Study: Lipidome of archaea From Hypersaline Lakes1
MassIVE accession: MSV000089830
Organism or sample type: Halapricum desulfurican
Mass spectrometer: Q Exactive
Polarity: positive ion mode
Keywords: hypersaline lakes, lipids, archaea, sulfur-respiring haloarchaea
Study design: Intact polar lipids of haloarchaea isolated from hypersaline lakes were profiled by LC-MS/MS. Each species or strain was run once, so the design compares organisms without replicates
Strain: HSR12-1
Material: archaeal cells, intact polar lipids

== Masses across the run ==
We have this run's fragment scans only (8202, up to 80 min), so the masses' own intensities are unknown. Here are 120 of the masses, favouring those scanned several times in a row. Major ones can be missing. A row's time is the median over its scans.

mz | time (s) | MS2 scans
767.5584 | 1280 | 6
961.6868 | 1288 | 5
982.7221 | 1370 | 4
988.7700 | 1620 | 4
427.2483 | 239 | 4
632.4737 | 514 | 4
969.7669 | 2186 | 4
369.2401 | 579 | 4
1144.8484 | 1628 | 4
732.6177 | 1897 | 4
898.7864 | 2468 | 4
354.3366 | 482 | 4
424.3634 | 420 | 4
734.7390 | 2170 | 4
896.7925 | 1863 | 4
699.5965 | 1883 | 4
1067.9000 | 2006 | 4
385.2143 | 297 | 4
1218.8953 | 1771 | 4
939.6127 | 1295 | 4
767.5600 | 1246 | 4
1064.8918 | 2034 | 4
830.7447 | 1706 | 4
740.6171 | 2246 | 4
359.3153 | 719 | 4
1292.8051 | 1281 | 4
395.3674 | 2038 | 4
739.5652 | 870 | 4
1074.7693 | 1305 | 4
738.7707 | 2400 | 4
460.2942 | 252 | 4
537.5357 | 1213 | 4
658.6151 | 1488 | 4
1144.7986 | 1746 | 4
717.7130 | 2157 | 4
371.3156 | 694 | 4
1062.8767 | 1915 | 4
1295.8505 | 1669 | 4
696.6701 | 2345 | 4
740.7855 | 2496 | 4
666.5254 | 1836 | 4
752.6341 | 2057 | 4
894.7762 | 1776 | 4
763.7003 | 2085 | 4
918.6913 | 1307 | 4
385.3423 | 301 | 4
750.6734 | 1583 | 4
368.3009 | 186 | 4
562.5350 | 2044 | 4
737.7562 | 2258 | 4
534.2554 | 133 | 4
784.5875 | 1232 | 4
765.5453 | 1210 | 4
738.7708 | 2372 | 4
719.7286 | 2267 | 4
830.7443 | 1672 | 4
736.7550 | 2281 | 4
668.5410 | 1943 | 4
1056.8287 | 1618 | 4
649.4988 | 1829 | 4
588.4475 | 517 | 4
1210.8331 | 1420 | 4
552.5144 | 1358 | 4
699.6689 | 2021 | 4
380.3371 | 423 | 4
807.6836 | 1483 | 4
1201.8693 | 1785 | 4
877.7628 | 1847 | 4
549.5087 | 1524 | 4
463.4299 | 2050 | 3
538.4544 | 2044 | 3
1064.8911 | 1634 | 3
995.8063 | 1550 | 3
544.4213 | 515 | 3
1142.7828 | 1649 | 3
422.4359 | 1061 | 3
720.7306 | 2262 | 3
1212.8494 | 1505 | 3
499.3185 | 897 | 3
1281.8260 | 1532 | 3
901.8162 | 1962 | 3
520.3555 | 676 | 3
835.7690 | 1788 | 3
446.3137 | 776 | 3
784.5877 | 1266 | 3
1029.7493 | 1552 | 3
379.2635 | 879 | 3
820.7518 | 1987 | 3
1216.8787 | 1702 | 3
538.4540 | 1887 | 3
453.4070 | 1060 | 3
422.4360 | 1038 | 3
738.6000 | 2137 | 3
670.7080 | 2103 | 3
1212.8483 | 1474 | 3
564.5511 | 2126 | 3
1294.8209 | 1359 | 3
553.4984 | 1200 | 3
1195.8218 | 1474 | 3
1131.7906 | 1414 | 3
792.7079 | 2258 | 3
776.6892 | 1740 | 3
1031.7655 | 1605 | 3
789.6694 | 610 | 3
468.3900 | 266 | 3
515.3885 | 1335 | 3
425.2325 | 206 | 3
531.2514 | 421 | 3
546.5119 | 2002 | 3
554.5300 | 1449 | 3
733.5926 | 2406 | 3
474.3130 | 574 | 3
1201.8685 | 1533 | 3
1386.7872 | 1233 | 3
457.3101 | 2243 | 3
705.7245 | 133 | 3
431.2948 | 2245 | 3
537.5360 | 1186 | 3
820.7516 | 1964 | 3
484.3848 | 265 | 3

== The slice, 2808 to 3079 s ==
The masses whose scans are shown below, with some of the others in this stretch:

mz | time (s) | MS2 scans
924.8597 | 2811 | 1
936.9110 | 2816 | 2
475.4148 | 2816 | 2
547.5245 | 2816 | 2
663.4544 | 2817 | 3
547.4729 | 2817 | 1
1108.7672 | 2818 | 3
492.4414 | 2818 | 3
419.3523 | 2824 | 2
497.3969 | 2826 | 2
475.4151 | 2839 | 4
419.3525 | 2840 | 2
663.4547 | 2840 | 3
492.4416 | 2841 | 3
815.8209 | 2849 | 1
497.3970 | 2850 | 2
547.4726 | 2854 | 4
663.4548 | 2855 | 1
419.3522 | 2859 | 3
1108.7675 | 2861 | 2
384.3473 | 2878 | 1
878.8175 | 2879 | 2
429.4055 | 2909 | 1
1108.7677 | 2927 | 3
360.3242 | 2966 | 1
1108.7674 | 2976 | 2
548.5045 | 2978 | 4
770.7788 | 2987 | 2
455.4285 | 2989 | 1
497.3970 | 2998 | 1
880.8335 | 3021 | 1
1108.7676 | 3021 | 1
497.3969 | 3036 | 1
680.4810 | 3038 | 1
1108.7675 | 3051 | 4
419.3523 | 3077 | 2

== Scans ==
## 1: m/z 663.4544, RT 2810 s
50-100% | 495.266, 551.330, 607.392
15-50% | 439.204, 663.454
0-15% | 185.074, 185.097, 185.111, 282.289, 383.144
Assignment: Assigned product ions: 607.392 C38H56O4P+, 551.330 C34H48O4P+. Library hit: Tris(2,4-di-tert-butylphenyl)phosphate; C42H63O4P; [M+H]+; CC(C)(C)c1ccc(OP(=O)(Oc2ccc(C(C)(C)C)cc2C(C)(C)C)Oc2ccc(C(C)(C)C)cc2C(C)(C)C)c(C(C)(C)C)c1.

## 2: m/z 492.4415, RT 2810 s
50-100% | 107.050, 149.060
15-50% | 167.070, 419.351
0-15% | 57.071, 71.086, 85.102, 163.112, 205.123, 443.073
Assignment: Likely formula C31H54O3 ([M+NH4]+, ion C31H58NO3+). Likely class: Fatty Acyls.
Possible structures for C31H54O3 [M+NH4]+ (probability): octadecyl 3-(3-tert-butyl-4-hydroxyphenyl)propanoate, CCCCCCCCCCCCCCCCCCOC(=O)CCc1ccc(O)c(C(C)(C)C)c1, p=0.62; tetradecyl 3-(3,5-ditert-butyl-4-hydroxyphenyl)propanoate, CCCCCCCCCCCCCCOC(=O)CCc1cc(C(C)(C)C)c(O)c(C(C)(C)C)c1, p=0.04; other, p=0.34

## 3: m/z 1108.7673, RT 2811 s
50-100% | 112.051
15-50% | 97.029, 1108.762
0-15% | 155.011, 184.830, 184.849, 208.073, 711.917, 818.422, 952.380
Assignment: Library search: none. No confident formula. Small ions: 112.051 C4H6N3O+, 97.029 C5H5O2+.

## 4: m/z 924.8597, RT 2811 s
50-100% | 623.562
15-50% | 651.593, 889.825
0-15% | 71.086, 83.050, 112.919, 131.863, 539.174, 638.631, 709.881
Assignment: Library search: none. No confident formula. Precursor loses H2O + NH3 to 889.825. Small ions: 83.050 C5H7O+.

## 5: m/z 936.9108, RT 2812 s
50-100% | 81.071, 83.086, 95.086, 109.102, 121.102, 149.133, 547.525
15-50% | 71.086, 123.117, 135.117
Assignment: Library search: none. No confident formula. Small ions: 121.102 C9H13+, 109.102 C8H13+, 95.086 C7H11+, 83.086 C6H11+, 81.071 C6H9+.

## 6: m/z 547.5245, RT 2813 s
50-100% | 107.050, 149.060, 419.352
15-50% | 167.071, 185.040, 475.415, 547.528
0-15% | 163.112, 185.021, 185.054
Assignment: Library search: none. No confident formula. Small ions: 163.112 C11H15O+, 107.050 C7H7O+.

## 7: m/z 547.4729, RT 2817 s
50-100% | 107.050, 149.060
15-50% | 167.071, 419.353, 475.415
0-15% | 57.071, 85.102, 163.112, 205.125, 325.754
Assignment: Peaks explained: 419.353 C27H47O3+, 167.071 C9H11O3+, 163.112 C11H15O+, 149.060 C9H9O2+, 107.050 C7H7O+, 57.071 C4H9+. Ion formula C35H63O4+; adduct and structure open. Likely class: Fatty Acyls.

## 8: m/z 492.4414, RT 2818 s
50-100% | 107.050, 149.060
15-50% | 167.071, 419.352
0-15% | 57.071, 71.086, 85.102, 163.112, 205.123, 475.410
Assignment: Likely formula C31H54O3 ([M+NH4]+, ion C31H58NO3+).
Possible structures for C31H54O3 [M+NH4]+ (probability): octadecyl 3-(3-tert-butyl-4-hydroxyphenyl)propanoate, CCCCCCCCCCCCCCCCCCOC(=O)CCc1ccc(O)c(C(C)(C)C)c1, p=0.62; tetradecyl 3-(3,5-ditert-butyl-4-hydroxyphenyl)propanoate, CCCCCCCCCCCCCCOC(=O)CCc1cc(C(C)(C)C)c(O)c(C(C)(C)C)c1, p=0.04; other, p=0.34

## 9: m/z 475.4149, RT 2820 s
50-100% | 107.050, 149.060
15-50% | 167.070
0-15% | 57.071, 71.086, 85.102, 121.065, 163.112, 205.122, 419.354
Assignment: Ion formula C31H55O3+; adduct and structure open. May be an in-source fragment.

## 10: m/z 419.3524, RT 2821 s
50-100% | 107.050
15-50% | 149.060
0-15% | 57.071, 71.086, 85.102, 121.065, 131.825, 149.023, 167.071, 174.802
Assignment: Ion formula C27H47O3+; adduct and structure open. May be an in-source fragment.

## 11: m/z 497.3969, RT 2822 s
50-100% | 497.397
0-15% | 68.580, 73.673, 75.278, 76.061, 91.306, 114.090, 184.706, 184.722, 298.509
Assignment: Ion formula C31H54NaO3+; adduct and structure open. This ion alone may not settle the call.

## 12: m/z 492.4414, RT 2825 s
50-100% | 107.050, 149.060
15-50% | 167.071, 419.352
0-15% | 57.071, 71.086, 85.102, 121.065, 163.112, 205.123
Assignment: Assigned product ions: 167.071 C9H11O3+, 163.112 C11H15O+, 149.060 C9H9O2+, 107.050 C7H7O+. Likely formula C31H54O3 ([M+NH4]+, ion C31H58NO3+).
Possible structures for C31H54O3 [M+NH4]+ (probability): octadecyl 3-(3-tert-butyl-4-hydroxyphenyl)propanoate, CCCCCCCCCCCCCCCCCCOC(=O)CCc1ccc(O)c(C(C)(C)C)c1, p=0.62; tetradecyl 3-(3,5-ditert-butyl-4-hydroxyphenyl)propanoate, CCCCCCCCCCCCCCOC(=O)CCc1cc(C(C)(C)C)c(O)c(C(C)(C)C)c1, p=0.04; other, p=0.34

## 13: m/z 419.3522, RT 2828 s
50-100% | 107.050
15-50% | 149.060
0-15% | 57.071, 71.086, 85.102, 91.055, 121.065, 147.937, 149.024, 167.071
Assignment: Ion formula C27H47O3+; adduct and structure open.

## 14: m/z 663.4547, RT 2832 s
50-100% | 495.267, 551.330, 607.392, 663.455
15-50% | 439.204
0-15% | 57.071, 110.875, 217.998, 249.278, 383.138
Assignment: Putatively Tris(2,4-di-tert-butylphenyl)phosphate (C42H63O4P, [M+H]+): CC(C)(C)c1ccc(OP(=O)(Oc2ccc(C(C)(C)C)cc2C(C)(C)C)Oc2ccc(C(C)(C)C)cc2C(C)(C)C)c(C(C)(C)C)c1

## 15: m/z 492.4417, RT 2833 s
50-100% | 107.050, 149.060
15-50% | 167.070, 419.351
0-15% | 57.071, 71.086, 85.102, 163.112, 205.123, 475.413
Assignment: Likely formula C31H54O3 ([M+NH4]+, ion C31H58NO3+).
Possible structures for C31H54O3 [M+NH4]+ (probability): octadecyl 3-(3-tert-butyl-4-hydroxyphenyl)propanoate, CCCCCCCCCCCCCCCCCCOC(=O)CCc1ccc(O)c(C(C)(C)C)c1, p=0.62; tetradecyl 3-(3,5-ditert-butyl-4-hydroxyphenyl)propanoate, CCCCCCCCCCCCCCOC(=O)CCc1cc(C(C)(C)C)c(O)c(C(C)(C)C)c1, p=0.04; other, p=0.34

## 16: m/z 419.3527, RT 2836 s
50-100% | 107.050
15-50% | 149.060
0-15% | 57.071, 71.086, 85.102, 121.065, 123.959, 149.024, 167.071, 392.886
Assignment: Likely formula C27H46O3 ([M+H]+, ion C27H47O3+).
Possible structures for C27H46O3 [M+H]+ (probability): octadecyl 3-(4-hydroxyphenyl)propanoate, CCCCCCCCCCCCCCCCCCOC(=O)CCc1ccc(O)cc1, p=0.29; other, p=0.71

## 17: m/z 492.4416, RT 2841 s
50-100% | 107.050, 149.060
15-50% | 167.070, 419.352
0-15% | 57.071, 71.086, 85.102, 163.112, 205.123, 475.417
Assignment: Assigned ions: 167.070 C9H11O3+, 149.060 C9H9O2+, 107.050 C7H7O+. Likely formula C31H54O3 ([M+NH4]+, ion C31H58NO3+).
Possible structures for C31H54O3 [M+NH4]+ (probability): octadecyl 3-(3-tert-butyl-4-hydroxyphenyl)propanoate, CCCCCCCCCCCCCCCCCCOC(=O)CCc1ccc(O)c(C(C)(C)C)c1, p=0.62; tetradecyl 3-(3,5-ditert-butyl-4-hydroxyphenyl)propanoate, CCCCCCCCCCCCCCOC(=O)CCc1cc(C(C)(C)C)c(O)c(C(C)(C)C)c1, p=0.04; other, p=0.34

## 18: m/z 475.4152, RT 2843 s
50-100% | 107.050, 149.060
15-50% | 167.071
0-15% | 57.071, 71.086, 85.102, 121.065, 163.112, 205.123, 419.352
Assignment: Ion formula C31H55O3+; adduct and structure open. Likely class: Fatty Acyls. May be an in-source fragment.

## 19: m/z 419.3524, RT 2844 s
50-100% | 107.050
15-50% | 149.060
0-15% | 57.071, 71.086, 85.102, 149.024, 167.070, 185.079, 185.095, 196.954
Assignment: Ion formula C27H47O3+; adduct and structure open. Likely class: Fatty Acyls. May be an in-source fragment.

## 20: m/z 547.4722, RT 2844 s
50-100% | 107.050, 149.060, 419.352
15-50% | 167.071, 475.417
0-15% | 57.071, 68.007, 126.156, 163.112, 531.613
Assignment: Peaks explained: 475.417 C31H55O3+, 167.071 C9H11O3+, 149.060 C9H9O2+, 107.050 C7H7O+. Ion formula C35H63O4+; adduct and structure open.

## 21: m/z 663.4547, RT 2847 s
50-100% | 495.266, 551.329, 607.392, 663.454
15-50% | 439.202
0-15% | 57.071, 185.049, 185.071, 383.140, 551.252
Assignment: C42H63O4P, seen as [M+H]+. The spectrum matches Tris(2,4-di-tert-butylphenyl)phosphate, CC(C)(C)c1ccc(OP(=O)(Oc2ccc(C(C)(C)C)cc2C(C)(C)C)Oc2ccc(C(C)(C)C)cc2C(C)(C)C)c(C(C)(C)C)c1 (MSI level 2). Regioisomers cannot be ruled out by MS2.

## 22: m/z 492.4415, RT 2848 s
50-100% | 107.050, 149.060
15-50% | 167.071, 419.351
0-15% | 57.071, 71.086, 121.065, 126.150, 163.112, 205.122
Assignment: Likely formula C31H54O3 ([M+NH4]+, ion C31H58NO3+).
Possible structures for C31H54O3 [M+NH4]+ (probability): octadecyl 3-(3-tert-butyl-4-hydroxyphenyl)propanoate, CCCCCCCCCCCCCCCCCCOC(=O)CCc1ccc(O)c(C(C)(C)C)c1, p=0.62; tetradecyl 3-(3,5-ditert-butyl-4-hydroxyphenyl)propanoate, CCCCCCCCCCCCCCOC(=O)CCc1cc(C(C)(C)C)c(O)c(C(C)(C)C)c1, p=0.04; other, p=0.34

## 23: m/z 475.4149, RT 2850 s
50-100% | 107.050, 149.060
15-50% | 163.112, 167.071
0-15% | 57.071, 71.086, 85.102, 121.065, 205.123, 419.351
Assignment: Ion formula C31H55O3+; adduct and structure open. Likely class: Fatty Acyls. May be an in-source fragment.

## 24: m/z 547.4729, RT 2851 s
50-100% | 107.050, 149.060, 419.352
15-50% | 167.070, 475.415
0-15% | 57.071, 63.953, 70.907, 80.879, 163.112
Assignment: Ion formula C35H63O4+; adduct and structure open.

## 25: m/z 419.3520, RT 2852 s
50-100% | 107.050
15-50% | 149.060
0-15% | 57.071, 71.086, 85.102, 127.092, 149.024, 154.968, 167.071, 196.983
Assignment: Assigned product ions: 149.060 C9H9O2+, 107.050 C7H7O+. Ion formula C27H47O3+; adduct and structure open. Likely class: Fatty Acyls. May be an in-source fragment.

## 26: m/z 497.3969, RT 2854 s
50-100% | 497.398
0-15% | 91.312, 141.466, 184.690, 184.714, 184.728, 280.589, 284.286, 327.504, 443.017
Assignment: Ion formula C31H54NaO3+; adduct and structure open. This ion alone may not settle the call.

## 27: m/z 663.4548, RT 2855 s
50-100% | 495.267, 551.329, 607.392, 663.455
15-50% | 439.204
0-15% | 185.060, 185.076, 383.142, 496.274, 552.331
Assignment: Assigned ions: 551.329 C34H48O4P+, 439.204 C26H32O4P+, 383.142 C22H24O4P+. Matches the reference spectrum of Tris(2,4-di-tert-butylphenyl)phosphate. Formula C42H63O4P, ion [M+H]+, structure CC(C)(C)c1ccc(OP(=O)(Oc2ccc(C(C)(C)C)cc2C(C)(C)C)Oc2ccc(C(C)(C)C)cc2C(C)(C)C)c(C(C)(C)C)c1. Stereochemistry is not determined.

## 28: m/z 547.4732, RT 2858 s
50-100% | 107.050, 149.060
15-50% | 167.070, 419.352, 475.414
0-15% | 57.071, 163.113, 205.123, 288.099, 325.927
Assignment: Ion formula probably C35H63O4+. The call may need more than this one scan.

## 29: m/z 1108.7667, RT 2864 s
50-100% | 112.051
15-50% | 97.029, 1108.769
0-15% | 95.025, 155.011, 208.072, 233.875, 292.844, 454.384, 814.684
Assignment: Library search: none. No confident formula. Small ions: 112.051 C4H6N3O+, 97.029 C5H5O2+.

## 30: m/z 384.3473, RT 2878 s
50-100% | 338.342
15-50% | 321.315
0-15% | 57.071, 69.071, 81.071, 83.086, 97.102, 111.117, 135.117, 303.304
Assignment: Ion formula C23H46NO3+; adduct and structure open.

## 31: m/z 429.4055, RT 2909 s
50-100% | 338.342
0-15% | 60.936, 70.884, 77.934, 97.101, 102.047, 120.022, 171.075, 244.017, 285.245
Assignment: Ion formula probably C25H53N2O3+.

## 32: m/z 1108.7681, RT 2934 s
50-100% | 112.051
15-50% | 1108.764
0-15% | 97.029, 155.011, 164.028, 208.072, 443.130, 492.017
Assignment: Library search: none. No confident formula. Small ions: 112.051 C4H6N3O+, 97.029 C5H5O2+.

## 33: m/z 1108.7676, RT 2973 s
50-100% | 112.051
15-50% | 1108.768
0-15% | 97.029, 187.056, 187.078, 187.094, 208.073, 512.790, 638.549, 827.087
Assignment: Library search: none. No confident formula. Small ions: 112.051 C4H6N3O+, 97.029 C5H5O2+.

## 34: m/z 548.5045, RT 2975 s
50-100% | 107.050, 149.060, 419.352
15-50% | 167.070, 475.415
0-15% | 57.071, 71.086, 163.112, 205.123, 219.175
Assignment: Assigned product ions: 167.070 C9H11O3+, 149.060 C9H9O2+, 107.050 C7H7O+. Likely Irganox 1076, CCCCCCCCCCCCCCCCCCOC(=O)CCc1cc(C(C)(C)C)c(O)c(C(C)(C)C)c1 or a close isomer (C35H62O3, [M+NH4]+).

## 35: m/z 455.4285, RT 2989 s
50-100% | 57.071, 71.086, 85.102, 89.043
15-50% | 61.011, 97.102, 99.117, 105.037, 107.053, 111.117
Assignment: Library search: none. No confident formula. Small ions: 111.117 C8H15+, 99.117 C7H15+, 97.102 C7H13+, 85.102 C6H13+.

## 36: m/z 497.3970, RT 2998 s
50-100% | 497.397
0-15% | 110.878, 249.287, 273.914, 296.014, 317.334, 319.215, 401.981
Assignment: Ion formula C31H54NaO3+; adduct and structure open. This ion alone may not settle the call.

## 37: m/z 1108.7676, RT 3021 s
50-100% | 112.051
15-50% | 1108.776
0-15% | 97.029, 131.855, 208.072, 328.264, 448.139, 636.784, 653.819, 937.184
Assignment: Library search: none. No confident formula. Small ions: 112.051 C4H6N3O+, 97.029 C5H5O2+.

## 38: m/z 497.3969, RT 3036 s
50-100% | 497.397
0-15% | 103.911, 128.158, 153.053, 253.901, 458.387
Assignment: Ion formula C31H54NaO3+; adduct and structure open. This ion alone may not settle the call.

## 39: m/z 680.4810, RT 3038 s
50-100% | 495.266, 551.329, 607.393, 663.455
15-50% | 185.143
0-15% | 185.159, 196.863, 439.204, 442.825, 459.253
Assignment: [M+NH4]+ of C42H63O4P, probably Tris(2,4-di-tert-butylphenyl)phosphate, CC(C)(C)c1ccc(OP(=O)(Oc2ccc(C(C)(C)C)cc2C(C)(C)C)Oc2ccc(C(C)(C)C)cc2C(C)(C)C)c(C(C)(C)C)c1.

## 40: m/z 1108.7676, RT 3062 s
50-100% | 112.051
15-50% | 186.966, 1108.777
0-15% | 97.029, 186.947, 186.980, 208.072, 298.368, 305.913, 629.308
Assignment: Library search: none. No confident formula. Small ions: 112.051 C4H6N3O+, 97.029 C5H5O2+.

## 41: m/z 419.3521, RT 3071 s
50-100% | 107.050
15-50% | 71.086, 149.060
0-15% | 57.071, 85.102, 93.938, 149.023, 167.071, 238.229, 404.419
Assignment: Peaks explained: 149.060 C9H9O2+, 107.050 C7H7O+, 85.102 C6H13+, 71.086 C5H11+. Likely formula C27H46O3 ([M+H]+, ion C27H47O3+). Likely class: Fatty Acyls.
Possible structures for C27H46O3 [M+H]+ (probability): octadecyl 3-(4-hydroxyphenyl)propanoate, CCCCCCCCCCCCCCCCCCOC(=O)CCc1ccc(O)cc1, p=0.29; other, p=0.71

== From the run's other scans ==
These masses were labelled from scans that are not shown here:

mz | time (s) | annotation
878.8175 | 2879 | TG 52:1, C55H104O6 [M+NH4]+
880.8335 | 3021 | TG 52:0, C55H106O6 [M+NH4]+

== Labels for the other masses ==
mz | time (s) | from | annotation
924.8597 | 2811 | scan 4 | no label
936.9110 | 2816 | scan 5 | no label
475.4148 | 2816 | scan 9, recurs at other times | C31H55O3+ (perhaps background, or a peak's tail)
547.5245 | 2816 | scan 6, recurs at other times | no label (perhaps background, or a peak's tail)
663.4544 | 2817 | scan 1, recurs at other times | putatively Tris(2,4-di-tert-butylphenyl)phosphate, C42H63O4P [M+H]+, usually a lab contaminant (perhaps background, or a peak's tail)
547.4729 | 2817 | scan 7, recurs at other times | C35H63O4+ (perhaps background, or a peak's tail)
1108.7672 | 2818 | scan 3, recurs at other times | no label (perhaps background, or a peak's tail)
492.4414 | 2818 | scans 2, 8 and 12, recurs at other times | probably C31H54O3 [M+NH4]+ (perhaps background, or a peak's tail)
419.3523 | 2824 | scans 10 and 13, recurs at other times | C27H47O3+ (perhaps background, or a peak's tail)
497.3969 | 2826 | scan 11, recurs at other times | probably C31H54NaO3+ (perhaps background, or a peak's tail)
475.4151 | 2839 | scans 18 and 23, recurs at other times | C31H55O3+ (perhaps background, or a peak's tail)
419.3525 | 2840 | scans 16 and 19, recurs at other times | probably C27H46O3 [M+H]+ (perhaps background, or a peak's tail)
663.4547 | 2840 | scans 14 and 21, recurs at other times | putatively Tris(2,4-di-tert-butylphenyl)phosphate, C42H63O4P [M+H]+, usually a lab contaminant (perhaps background, or a peak's tail)
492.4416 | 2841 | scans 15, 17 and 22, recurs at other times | probably C31H54O3 [M+NH4]+ (perhaps background, or a peak's tail)
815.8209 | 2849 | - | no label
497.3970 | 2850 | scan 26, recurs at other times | probably C31H54NaO3+ (perhaps background, or a peak's tail)
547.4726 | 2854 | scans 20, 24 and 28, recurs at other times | C35H63O4+ (perhaps background, or a peak's tail)
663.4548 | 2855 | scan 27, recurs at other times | putatively Tris(2,4-di-tert-butylphenyl)phosphate, C42H63O4P [M+H]+, usually a lab contaminant (perhaps background, or a peak's tail)
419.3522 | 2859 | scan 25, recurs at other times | C27H47O3+ (perhaps background, or a peak's tail)
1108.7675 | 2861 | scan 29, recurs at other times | no label (perhaps background, or a peak's tail)
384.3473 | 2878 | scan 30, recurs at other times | probably C23H46NO3+ (perhaps background, or a peak's tail)
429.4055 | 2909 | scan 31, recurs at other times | tentatively C25H53N2O3+ (perhaps background, or a peak's tail)
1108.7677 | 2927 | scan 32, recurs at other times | no label (perhaps background, or a peak's tail)
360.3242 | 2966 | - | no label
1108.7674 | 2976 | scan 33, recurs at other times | no label (perhaps background, or a peak's tail)
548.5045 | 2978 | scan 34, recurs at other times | likely Irganox 1076 or an isomer, C35H62O3 [M+NH4]+, usually a lab contaminant (perhaps background, or a peak's tail)
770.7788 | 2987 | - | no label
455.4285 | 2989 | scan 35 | no label
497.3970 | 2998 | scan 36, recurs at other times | probably C31H54NaO3+ (perhaps background, or a peak's tail)
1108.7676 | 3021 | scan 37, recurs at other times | no label (perhaps background, or a peak's tail)
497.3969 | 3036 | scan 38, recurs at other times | probably C31H54NaO3+ (perhaps background, or a peak's tail)
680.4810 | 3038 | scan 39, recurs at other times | likely Tris(2,4-di-tert-butylphenyl)phosphate, C42H63O4P [M+NH4]+, usually a lab contaminant (perhaps background, or a peak's tail)
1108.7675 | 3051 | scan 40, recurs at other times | no label (perhaps background, or a peak's tail)
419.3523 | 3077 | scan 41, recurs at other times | probably C27H46O3 [M+H]+ (perhaps background, or a peak's tail)